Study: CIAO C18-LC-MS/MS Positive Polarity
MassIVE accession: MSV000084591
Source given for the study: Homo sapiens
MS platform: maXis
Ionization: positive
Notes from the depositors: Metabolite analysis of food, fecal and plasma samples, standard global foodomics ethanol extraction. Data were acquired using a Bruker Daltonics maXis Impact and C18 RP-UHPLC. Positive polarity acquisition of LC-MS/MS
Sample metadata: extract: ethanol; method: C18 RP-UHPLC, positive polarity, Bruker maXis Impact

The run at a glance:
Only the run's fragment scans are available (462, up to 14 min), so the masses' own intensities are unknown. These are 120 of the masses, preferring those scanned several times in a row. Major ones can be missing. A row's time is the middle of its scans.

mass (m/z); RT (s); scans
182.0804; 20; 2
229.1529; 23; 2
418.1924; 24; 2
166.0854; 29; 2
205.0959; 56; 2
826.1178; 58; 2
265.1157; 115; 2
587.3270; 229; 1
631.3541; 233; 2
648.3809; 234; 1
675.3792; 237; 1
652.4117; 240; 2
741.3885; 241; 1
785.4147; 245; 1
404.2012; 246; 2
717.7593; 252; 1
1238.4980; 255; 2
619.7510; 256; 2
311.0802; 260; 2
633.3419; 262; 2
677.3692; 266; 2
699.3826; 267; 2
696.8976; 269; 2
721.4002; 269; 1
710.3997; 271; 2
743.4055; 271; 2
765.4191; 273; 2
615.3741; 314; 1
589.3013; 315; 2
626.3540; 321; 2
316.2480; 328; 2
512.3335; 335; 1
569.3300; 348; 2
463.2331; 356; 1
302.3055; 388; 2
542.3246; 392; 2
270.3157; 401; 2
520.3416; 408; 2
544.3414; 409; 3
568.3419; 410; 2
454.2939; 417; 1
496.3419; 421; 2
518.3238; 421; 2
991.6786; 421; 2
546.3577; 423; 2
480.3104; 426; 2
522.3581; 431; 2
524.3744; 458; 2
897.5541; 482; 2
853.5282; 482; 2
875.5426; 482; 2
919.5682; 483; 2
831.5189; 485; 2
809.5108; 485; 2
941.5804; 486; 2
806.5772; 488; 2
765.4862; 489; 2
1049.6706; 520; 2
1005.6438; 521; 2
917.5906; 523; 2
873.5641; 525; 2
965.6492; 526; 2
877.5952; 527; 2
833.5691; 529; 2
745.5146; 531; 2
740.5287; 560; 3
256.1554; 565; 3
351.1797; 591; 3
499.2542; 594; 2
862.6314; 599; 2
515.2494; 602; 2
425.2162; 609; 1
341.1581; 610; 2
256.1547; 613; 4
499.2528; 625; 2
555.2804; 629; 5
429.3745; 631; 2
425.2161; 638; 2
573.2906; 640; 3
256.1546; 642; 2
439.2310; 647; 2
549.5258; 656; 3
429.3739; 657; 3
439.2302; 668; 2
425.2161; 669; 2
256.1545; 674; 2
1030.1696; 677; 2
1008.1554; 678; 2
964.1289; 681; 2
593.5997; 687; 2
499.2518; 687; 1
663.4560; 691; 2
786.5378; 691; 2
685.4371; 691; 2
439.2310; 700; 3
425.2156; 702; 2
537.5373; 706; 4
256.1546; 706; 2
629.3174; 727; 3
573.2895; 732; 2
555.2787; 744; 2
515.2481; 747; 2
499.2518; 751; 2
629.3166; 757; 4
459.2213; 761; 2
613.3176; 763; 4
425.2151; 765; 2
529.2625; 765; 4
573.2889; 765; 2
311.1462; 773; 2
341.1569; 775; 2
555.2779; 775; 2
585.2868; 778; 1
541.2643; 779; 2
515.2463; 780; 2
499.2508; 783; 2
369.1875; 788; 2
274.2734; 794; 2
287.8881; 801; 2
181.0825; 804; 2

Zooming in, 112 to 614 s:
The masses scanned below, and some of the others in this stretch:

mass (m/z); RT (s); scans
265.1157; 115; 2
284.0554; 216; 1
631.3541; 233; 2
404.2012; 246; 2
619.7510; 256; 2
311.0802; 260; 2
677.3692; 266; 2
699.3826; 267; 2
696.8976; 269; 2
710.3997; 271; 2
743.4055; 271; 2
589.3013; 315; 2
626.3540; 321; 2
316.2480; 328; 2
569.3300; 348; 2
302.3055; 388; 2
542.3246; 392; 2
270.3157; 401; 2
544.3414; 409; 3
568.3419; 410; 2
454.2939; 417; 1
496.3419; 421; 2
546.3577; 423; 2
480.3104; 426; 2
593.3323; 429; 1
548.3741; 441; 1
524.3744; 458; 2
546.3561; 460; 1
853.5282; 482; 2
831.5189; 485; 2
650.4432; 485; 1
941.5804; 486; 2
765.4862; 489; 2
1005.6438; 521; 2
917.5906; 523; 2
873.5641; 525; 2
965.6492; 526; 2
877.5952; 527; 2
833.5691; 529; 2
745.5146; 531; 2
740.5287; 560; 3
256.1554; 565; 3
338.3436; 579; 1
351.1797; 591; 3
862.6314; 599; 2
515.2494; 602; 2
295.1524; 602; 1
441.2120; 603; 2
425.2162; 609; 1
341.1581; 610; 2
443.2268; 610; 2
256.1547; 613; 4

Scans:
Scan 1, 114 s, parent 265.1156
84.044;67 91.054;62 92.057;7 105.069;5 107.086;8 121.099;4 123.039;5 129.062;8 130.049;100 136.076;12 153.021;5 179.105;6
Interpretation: [M+H]+ of C13H16N2O4, probably Phenylacetylglutamine, NC(=O)CCC(NC(=O)Cc1ccccc1)C(=O)O. Estimated probability 0.89. Class: Carboxylic acids and derivatives.
Ranked candidates for C13H16N2O4 [M+H]+: Phenylacetylglutamine, NC(=O)CCC(NC(=O)Cc1ccccc1)C(=O)O: 89% | not listed: 11%
Annotated peaks: 84.044: C4H6NO+ (loss of C9H11NO3) | 91.054: C7H7+ benzyl/tropylium | 105.069: C8H9+ (loss of C5H8N2O4) | 107.086: C8H11+ (loss of C5H6N2O4) | 130.049: C5H8NO3+ (piece *C(CCC(N)=O)C(=O)O) | 136.076: C8H10NO+ (piece *NC(=O)Cc1ccccc1) | 179.105: C11H15O2+ (loss of C2H2N2O2)

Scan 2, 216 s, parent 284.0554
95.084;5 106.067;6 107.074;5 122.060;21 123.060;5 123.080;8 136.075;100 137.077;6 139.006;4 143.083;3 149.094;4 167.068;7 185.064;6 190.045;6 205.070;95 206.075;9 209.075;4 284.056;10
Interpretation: Tentatively Cc1c(OCC(F)(F)F)ccnc1CS(C)(=O)=O (C10H12F3NO3S, [M+H]+). Estimated probability 0.54. Class: Pyridines and derivatives.
Ranked candidates for C10H12F3NO3S [M+H]+: Cc1c(OCC(F)(F)F)ccnc1CS(C)(=O)=O: 54% | Cc1c(OCC(F)(F)F)ccnc1CS(=O)CO: 8% | not listed: 38%
Annotated peaks: 95.084: C7H11+ (loss of C3H2F3NO3S) | 149.094: C10H13O+ (loss of F3NO2S) | 185.064: C9H13O2S+ (loss of CF3NO) | 284.056: C10H13F3NO3S+ precursor

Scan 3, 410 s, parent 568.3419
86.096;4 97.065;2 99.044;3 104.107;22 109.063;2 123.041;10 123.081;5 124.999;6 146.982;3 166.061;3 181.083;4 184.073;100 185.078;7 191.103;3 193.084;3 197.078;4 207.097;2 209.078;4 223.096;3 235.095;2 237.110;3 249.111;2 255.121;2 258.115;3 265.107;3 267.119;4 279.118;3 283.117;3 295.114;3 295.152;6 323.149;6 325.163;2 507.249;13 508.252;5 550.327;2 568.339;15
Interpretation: Probably LPC 22:6, C30H50NO7P, as [M+H]+. Estimated probability 0.72.
Annotated peaks: 86.096: C5H12N+ | 104.107: C5H14NO+ | 124.999: C2H6O4P+ | 568.339: C30H51NO7P+ precursor

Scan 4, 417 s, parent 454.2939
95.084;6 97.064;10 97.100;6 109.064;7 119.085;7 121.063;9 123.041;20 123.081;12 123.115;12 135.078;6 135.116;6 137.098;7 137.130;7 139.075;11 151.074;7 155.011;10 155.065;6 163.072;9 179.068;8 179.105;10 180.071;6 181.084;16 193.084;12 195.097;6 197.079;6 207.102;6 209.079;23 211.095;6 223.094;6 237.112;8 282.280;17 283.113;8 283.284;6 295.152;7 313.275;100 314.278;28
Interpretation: Tentatively the lipid LPE 16:0 (C21H44NO7P, [M+H]+). Estimated probability 0.56.
Annotated peaks: 95.084: C7H11+ | 97.064: C6H9O+ | 97.100: C7H13+ | 109.064: C7H9O+ | 119.085: C9H11+ | 121.063: C8H9O+ | 123.115: C9H15+ | 135.116: C10H15+ | 137.130: C10H17+ | 139.075: C8H11O2+ | 151.074: C9H11O2+ | 179.068: C10H11O3+ | 179.105: C11H15O2+ | 193.084: C11H13O3+ | 207.102: C12H15O3+ | 211.095: C11H15O4+ | 223.094: C12H15O4+ | 282.280: C18H36NO+ (loss of C3H9O6P) | 313.275: C19H37O3+ (loss of C2H8NO4P)

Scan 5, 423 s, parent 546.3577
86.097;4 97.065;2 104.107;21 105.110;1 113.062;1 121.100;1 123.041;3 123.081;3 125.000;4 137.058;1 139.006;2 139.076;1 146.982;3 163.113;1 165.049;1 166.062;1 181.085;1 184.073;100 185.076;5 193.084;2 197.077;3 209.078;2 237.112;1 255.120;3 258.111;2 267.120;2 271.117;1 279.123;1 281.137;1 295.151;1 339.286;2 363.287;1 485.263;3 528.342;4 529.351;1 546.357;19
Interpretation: Probably LPC 20:3, C28H52NO7P, as [M+H]+. Estimated probability 0.71.
Annotated peaks: 86.097: C5H12N+ | 104.107: C5H14NO+ | 528.342: C28H51NO6P+ (loss of H2O) | 546.357: C28H53NO7P+ precursor

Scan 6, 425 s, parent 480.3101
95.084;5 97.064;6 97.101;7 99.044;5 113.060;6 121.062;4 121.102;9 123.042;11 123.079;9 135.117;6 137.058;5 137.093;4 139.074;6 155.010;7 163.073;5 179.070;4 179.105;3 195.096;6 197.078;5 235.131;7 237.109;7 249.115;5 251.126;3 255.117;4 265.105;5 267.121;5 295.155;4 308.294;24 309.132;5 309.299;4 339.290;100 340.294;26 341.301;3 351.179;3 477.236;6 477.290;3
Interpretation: C23H47NO7P+; most likely C23H46NO7P as [M+H]+. No structure assigned. Estimated probability 0.99. Class: Glycerophospholipids.
Annotated peaks: 95.084: C7H11+ | 97.064: C6H9O+ | 97.101: C7H13+ | 99.044: C5H7O2+ | 113.060: C6H9O2+ | 121.102: C9H13+ | 135.117: C10H15+ | 139.074: C8H11O2+ | 155.010: C3H8O5P+ | 179.070: C10H11O3+ | 235.131: C14H19O3+ | 308.294: C20H38NO+ (loss of C3H9O6P) | 339.290: C21H39O3+ (loss of C2H8NO4P)

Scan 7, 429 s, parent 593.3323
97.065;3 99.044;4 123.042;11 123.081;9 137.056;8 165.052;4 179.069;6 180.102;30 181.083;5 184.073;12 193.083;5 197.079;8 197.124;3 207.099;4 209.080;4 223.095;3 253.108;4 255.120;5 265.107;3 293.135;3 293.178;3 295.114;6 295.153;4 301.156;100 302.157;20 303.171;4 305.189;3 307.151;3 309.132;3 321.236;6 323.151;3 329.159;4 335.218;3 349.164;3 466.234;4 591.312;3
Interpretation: C33H45N4O6+; most likely C33H44N4O6 as [M+H]+. No structure assigned. Estimated probability 0.91. Class: Tetrapyrroles and derivatives. A better scan would help confirm this.
Annotated peaks: 99.044: C5H7O2+ | 179.069: C10H11O3+ | 180.102: C10H14NO2+ | 193.083: C6H13N2O5+ | 321.236: C15H33N2O5+ | 329.159: C17H21N4O3+

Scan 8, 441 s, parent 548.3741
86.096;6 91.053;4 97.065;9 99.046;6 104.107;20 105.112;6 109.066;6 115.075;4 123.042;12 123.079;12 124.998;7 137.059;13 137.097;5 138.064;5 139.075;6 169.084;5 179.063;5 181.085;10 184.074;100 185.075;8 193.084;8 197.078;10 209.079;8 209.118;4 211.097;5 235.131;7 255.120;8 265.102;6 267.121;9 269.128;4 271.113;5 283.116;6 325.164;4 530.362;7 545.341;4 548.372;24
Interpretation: C28H55NO7P+; most likely C28H54NO7P as [M+H]+. No structure assigned. Estimated probability 0.95. Class: Glycerophospholipids.
Annotated peaks: 86.096: C5H12N+ | 91.053: C7H7+ | 97.065: C6H9O+ | 104.107: C5H14NO+ | 109.066: C7H9O+ | 115.075: C6H11O2+ | 124.998: C2H6O4P+ | 137.097: C9H13O+ | 139.075: C8H11O2+ | 169.084: C9H13O3+ | 193.084: C11H13O3+ | 209.118: C12H17O3+ | 211.097: C11H15O4+ | 235.131: C14H19O3+ | 530.362: C28H53NO6P+ (loss of H2O) | 548.372: C28H55NO7P+ precursor

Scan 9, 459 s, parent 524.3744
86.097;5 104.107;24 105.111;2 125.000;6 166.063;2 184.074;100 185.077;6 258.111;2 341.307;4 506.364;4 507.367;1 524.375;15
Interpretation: Composition C26H55NO7P+; not identified further. Estimated probability 0.93. Class: Glycerophospholipids. A better scan would help confirm this.
Annotated peaks: 86.097: C5H12N+ | 104.107: C5H14NO+ | 125.000: C2H6O4P+ | 524.375: C26H55NO7P+ precursor

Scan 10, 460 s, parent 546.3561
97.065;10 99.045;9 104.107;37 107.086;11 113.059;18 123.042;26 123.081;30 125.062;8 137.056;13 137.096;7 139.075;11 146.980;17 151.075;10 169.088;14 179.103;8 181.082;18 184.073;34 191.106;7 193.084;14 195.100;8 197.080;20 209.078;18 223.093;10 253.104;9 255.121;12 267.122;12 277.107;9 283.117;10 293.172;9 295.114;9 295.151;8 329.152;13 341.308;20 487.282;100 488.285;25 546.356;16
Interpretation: Tentatively the lipid LPC 18:0 (C26H54NO7P, [M+Na]+). Estimated probability 0.58.
Annotated peaks: 97.065: C6H9O+ | 99.045: C5H7O2+ | 104.107: C5H14NO+ | 107.086: C8H11+ | 137.096: C9H13O+ | 139.075: C8H11O2+ | 151.075: C9H11O2+ | 179.103: C9H16NaO2+ | 191.106: C12H15O2+ | 487.282: C23H45NaO7P+ (loss of C3H9N) | 546.356: C26H54NNaO7P+ precursor

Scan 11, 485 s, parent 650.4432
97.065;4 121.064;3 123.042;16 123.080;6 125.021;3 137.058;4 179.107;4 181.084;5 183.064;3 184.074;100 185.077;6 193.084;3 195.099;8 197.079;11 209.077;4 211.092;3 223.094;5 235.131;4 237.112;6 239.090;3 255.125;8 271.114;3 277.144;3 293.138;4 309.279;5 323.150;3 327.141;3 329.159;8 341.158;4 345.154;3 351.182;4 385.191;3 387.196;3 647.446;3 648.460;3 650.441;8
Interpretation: Tentatively the lipid PC 25:1;O (C33H64NO9P, [M+H]+). A better scan would help confirm this. Estimated probability 0.68.
Annotated peaks: 223.094: C12H15O4+ | 309.279: C20H37O2+ | 650.441: C33H65NO9P+ precursor

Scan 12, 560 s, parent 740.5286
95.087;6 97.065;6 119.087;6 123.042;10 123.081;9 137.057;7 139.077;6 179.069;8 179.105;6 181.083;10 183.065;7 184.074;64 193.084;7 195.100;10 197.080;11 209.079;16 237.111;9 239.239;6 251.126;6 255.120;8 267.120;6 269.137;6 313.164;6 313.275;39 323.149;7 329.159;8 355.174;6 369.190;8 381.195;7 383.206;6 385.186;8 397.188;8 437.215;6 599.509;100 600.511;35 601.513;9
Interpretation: Composition C41H75NO8P+; not identified further. Estimated probability 1.00. Class: Glycerophospholipids.
Annotated peaks: 95.087: C7H11+ | 97.065: C6H9O+ | 139.077: C8H11O2+ | 179.069: C10H11O3+ | 179.105: C11H15O2+ | 183.065: C9H11O4+ | 193.084: C11H13O3+ | 251.126: C14H19O4+ | 269.137: C14H21O5+

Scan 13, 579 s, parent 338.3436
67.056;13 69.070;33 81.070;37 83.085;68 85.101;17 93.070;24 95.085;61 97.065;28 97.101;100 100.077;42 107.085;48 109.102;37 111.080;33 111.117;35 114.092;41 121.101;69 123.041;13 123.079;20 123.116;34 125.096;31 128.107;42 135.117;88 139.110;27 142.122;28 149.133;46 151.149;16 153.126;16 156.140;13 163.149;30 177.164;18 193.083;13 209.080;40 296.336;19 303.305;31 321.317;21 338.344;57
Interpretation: Tentatively the lipid FA 22:1 amide (C22H43NO, [M+H]+). Estimated probability 0.50.
Annotated peaks: 69.070: C5H9+ | 81.070: C6H9+ | 83.085: C6H11+ | 85.101: C6H13+ | 93.070: C7H9+ | 95.085: C7H11+ | 97.065: C6H9O+ | 97.101: C7H13+ | 100.077: C5H10NO+ | 107.085: C8H11+ | 109.102: C8H13+ | 111.080: C7H11O+ | 111.117: C8H15+ | 114.092: C6H12NO+ | 121.101: C9H13+ | 123.116: C9H15+ | 125.096: C8H13O+ | 128.107: C7H14NO+ | 135.117: C10H15+ | 139.110: C9H15O+ (loss of C13H29N) | 142.122: C8H16NO+ (loss of C14H28) | 149.133: C11H17+ | 151.149: C11H19+ (loss of C11H25NO) | 153.126: C10H17O+ (loss of C12H27N) | 163.149: C12H19+ | 177.164: C13H21+ | 303.305: C22H39+ (loss of H2O + NH3) | 321.317: C22H41O+ (loss of NH3) | 338.344: C22H44NO+ precursor

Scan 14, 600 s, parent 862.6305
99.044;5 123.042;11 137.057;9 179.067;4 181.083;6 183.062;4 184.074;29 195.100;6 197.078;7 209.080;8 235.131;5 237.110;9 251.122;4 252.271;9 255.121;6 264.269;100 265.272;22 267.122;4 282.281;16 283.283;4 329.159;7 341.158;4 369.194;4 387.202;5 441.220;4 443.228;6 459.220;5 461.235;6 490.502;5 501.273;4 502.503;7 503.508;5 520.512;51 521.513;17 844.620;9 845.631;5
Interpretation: C46H88NO13+; most likely C46H87NO13 as [M+H]+. No structure assigned. Estimated probability 0.98. Class: Sphingolipids.
Annotated peaks: 99.044: C5H7O2+ | 235.131: C14H19O3+ | 252.271: C17H34N+ | 264.269: C18H34N+ | 282.281: C18H36NO+ | 329.159: C16H25O7+ | 341.158: C17H25O7+ | 387.202: C19H31O8+ | 443.228: C22H35O9+ | 490.502: C33H64NO+ | 520.512: C34H66NO2+ | 844.620: C46H86NO12+ (loss of H2O)

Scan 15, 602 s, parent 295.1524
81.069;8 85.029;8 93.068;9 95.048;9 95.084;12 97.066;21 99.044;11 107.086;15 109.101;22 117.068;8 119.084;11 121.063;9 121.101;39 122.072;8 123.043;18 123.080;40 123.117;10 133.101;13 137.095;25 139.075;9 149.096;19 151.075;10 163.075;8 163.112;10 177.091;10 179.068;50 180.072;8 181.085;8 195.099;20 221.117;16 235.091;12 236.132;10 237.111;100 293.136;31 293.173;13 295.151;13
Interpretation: Ion formula probably C14H24NaO5+. A better scan would help confirm this. Estimated probability 0.70.
Ranked candidates for C14H24O5 [M+Na]+: 1,2-bis[(4S)-2,2-dimethyl-1,3-dioxolan-4-yl]but-3-en-2-ol, C=CC(O)(CC1COC(C)(C)O1)C1COC(C)(C)O1: 10% | not listed: 90%
Annotated peaks: 81.069: C6H9+ | 85.029: C4H5O2+ | 95.048: C6H7O+ | 99.044: C5H7O2+ (loss of C9H17NaO3) | 107.086: C8H11+ (loss of C6H13NaO5) | 109.101: C8H13+ (loss of C6H11NaO5) | 121.101: C9H13+ (loss of C5H11NaO5) | 123.117: C9H15+ (loss of C5H9NaO5) | 133.101: C10H13+ | 139.075: C8H11O2+ (loss of C6H13NaO3) | 149.096: C10H13O+ | 151.075: C9H11O2+ | 163.112: C11H15O+ | 177.091: C11H13O2+ | 179.068: C8H12NaO3+ (loss of C6H12O2) | 235.091: C11H16NaO4+ (loss of C3H8O) | 295.151: C14H24NaO5+ precursor

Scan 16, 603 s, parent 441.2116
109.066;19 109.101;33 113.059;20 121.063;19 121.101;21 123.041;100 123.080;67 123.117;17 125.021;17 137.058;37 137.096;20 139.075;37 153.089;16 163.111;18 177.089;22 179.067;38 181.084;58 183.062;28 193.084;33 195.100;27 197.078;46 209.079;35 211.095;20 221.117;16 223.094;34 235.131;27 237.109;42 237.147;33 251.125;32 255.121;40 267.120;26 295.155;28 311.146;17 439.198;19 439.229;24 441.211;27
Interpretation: C20H34NaO9+; most likely C20H34O9 as [M+Na]+. No structure assigned. A better scan would help confirm this. Estimated probability 0.74.
Annotated peaks: 109.066: C7H9O+ | 109.101: C8H13+ | 113.059: C6H9O2+ | 121.101: C9H13+ | 123.117: C9H15+ | 137.096: C9H13O+ | 139.075: C8H11O2+ | 179.067: C8H12NaO3+ | 183.062: C7H12NaO4+ | 295.155: C16H23O5+ | 441.211: C20H34NaO9+ precursor

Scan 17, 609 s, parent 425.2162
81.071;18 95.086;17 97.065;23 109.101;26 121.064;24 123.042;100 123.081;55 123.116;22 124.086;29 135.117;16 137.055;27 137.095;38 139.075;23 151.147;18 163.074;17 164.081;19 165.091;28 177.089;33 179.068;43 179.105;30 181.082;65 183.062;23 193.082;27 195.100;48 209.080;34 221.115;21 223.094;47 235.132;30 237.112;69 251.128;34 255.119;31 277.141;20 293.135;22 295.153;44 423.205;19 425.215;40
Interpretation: C20H34NaO8+; most likely C20H34O8 as [M+Na]+. No structure assigned. A better scan would help confirm this. Estimated probability 0.84.
Annotated peaks: 81.071: C6H9+ | 95.086: C7H11+ | 97.065: C6H9O+ | 109.101: C8H13+ | 121.064: C8H9O+ | 123.116: C9H15+ | 135.117: C10H15+ | 137.095: C9H13O+ | 139.075: C8H11O2+ | 151.147: C11H19+ | 165.091: C10H13O2+ | 183.062: C7H12NaO4+ | 193.082: C9H14NaO3+ | 251.128: C14H19O4+ | 277.141: C14H22NaO4+ (loss of C6H12O4) | 293.135: C14H22NaO5+ (loss of C6H12O3) | 425.215: C20H34NaO8+ precursor

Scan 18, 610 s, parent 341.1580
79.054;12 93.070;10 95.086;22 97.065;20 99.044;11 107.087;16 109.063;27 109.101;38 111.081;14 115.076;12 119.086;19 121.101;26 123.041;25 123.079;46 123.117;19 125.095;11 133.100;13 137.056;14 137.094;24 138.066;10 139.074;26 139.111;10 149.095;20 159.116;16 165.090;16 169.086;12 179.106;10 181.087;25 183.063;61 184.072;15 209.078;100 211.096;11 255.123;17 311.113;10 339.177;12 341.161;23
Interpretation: C15H26NaO7+; most likely C15H26O7 as [M+Na]+. No structure assigned. A better scan would help confirm this. Estimated probability 0.70.
Annotated peaks: 79.054: C6H7+ | 93.070: C7H9+ | 95.086: C7H11+ | 97.065: C6H9O+ | 99.044: C5H7O2+ | 109.101: C8H13+ | 111.081: C7H11O+ | 115.076: C6H11O2+ | 119.086: C9H11+ | 121.101: C9H13+ | 123.117: C9H15+ | 125.095: C8H13O+ | 133.100: C10H13+ | 139.111: C9H15O+ | 149.095: C10H13O+ | 159.116: C12H15+ | 169.086: C9H13O3+ (loss of C6H13NaO4) | 179.106: C11H15O2+

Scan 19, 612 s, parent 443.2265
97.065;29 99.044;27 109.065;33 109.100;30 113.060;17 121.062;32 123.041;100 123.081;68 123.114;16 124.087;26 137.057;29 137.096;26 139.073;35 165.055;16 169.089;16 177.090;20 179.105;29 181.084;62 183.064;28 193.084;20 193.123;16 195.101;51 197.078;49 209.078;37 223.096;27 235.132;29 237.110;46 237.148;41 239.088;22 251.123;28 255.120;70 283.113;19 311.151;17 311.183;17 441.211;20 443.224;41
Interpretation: Ion formula probably C20H36NaO9+. A better scan would help confirm this. Estimated probability 0.71.
Annotated peaks: 97.065: C6H9O+ | 99.044: C5H7O2+ | 109.065: C7H9O+ | 113.060: C6H9O2+ | 121.062: C6H10NaO+ | 137.096: C9H13O+ | 165.055: C9H9O3+ | 177.090: C11H13O2+ | 193.123: C12H17O2+ | 251.123: C12H20NaO4+ (loss of C8H16O5) | 283.113: C12H20NaO6+ (loss of C8H16O3) | 311.183: C15H28NaO5+ (loss of C5H8O4) | 443.224: C20H36NaO9+ precursor

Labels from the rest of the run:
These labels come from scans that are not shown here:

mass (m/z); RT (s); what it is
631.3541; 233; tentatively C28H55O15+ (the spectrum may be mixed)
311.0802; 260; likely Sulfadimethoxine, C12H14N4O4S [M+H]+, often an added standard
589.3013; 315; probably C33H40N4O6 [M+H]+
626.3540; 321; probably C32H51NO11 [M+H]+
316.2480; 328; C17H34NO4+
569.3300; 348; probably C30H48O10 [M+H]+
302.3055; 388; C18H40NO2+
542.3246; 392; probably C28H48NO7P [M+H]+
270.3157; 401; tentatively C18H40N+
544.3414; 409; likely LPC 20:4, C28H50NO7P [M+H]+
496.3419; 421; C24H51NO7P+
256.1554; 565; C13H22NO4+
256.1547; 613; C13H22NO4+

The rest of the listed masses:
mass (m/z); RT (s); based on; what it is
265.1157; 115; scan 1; likely Phenylacetylglutamine, C13H16N2O4 [M+H]+
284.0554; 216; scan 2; tentatively Cc1c(OCC(F)(F)F)ccnc1CS(C)(=O)=O, C10H12F3NO3S [M+H]+
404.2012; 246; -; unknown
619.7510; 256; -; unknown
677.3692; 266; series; probably a PEG-type polymer or detergent, in a series with steps of C2H4O
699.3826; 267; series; probably a PEG-type polymer or detergent, in a series with steps of C2H4O
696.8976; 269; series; probably a PEG-type polymer or detergent, in a series with steps of C2H4O
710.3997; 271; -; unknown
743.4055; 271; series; probably a PEG-type polymer or detergent, in a series with steps of C2H4O
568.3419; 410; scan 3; likely LPC 22:6, C30H50NO7P [M+H]+
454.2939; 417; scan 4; tentatively LPE 16:0, C21H44NO7P [M+H]+
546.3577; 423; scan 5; likely LPC 20:3, C28H52NO7P [M+H]+
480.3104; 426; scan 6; probably C23H46NO7P [M+H]+
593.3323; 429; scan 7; probably C33H44N4O6 [M+H]+
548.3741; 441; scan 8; probably C28H54NO7P [M+H]+
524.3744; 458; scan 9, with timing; probably [M+H]+ of the molecule that gives 546.3561 (tentatively LPC 18:0)
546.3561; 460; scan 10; tentatively LPC 18:0, C26H54NO7P [M+Na]+
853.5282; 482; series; probably a PEG-type polymer or detergent, in a series with steps of C2H4O
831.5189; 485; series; probably a PEG-type polymer or detergent, in a series with steps of C2H4O
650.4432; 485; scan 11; tentatively PC 25:1;O, C33H64NO9P [M+H]+
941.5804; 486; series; probably a PEG-type polymer or detergent, in a series with steps of C2H4O
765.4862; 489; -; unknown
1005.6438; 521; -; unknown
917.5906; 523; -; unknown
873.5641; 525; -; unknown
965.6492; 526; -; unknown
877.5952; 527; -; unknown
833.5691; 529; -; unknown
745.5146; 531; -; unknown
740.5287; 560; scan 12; C41H75NO8P+
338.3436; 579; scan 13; tentatively FA 22:1 amide, C22H43NO [M+H]+, usually a lab contaminant
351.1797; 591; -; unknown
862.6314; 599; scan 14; probably C46H87NO13 [M+H]+
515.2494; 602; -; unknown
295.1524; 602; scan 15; tentatively C14H24NaO5+
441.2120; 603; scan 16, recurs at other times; probably C20H34O9 [M+Na]+ (perhaps background, or a peak's tail)
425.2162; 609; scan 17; probably C20H34O8 [M+Na]+
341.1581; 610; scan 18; probably C15H26O7 [M+Na]+
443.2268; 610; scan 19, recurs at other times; tentatively C20H36NaO9+ (perhaps background, or a peak's tail)

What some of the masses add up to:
- At 460 s, 2 masses probably come from one molecule, tentatively LPC 18:0 (C26H54NO7P): 546.3561 [M+Na]+ and 524.3744 [M+H]+.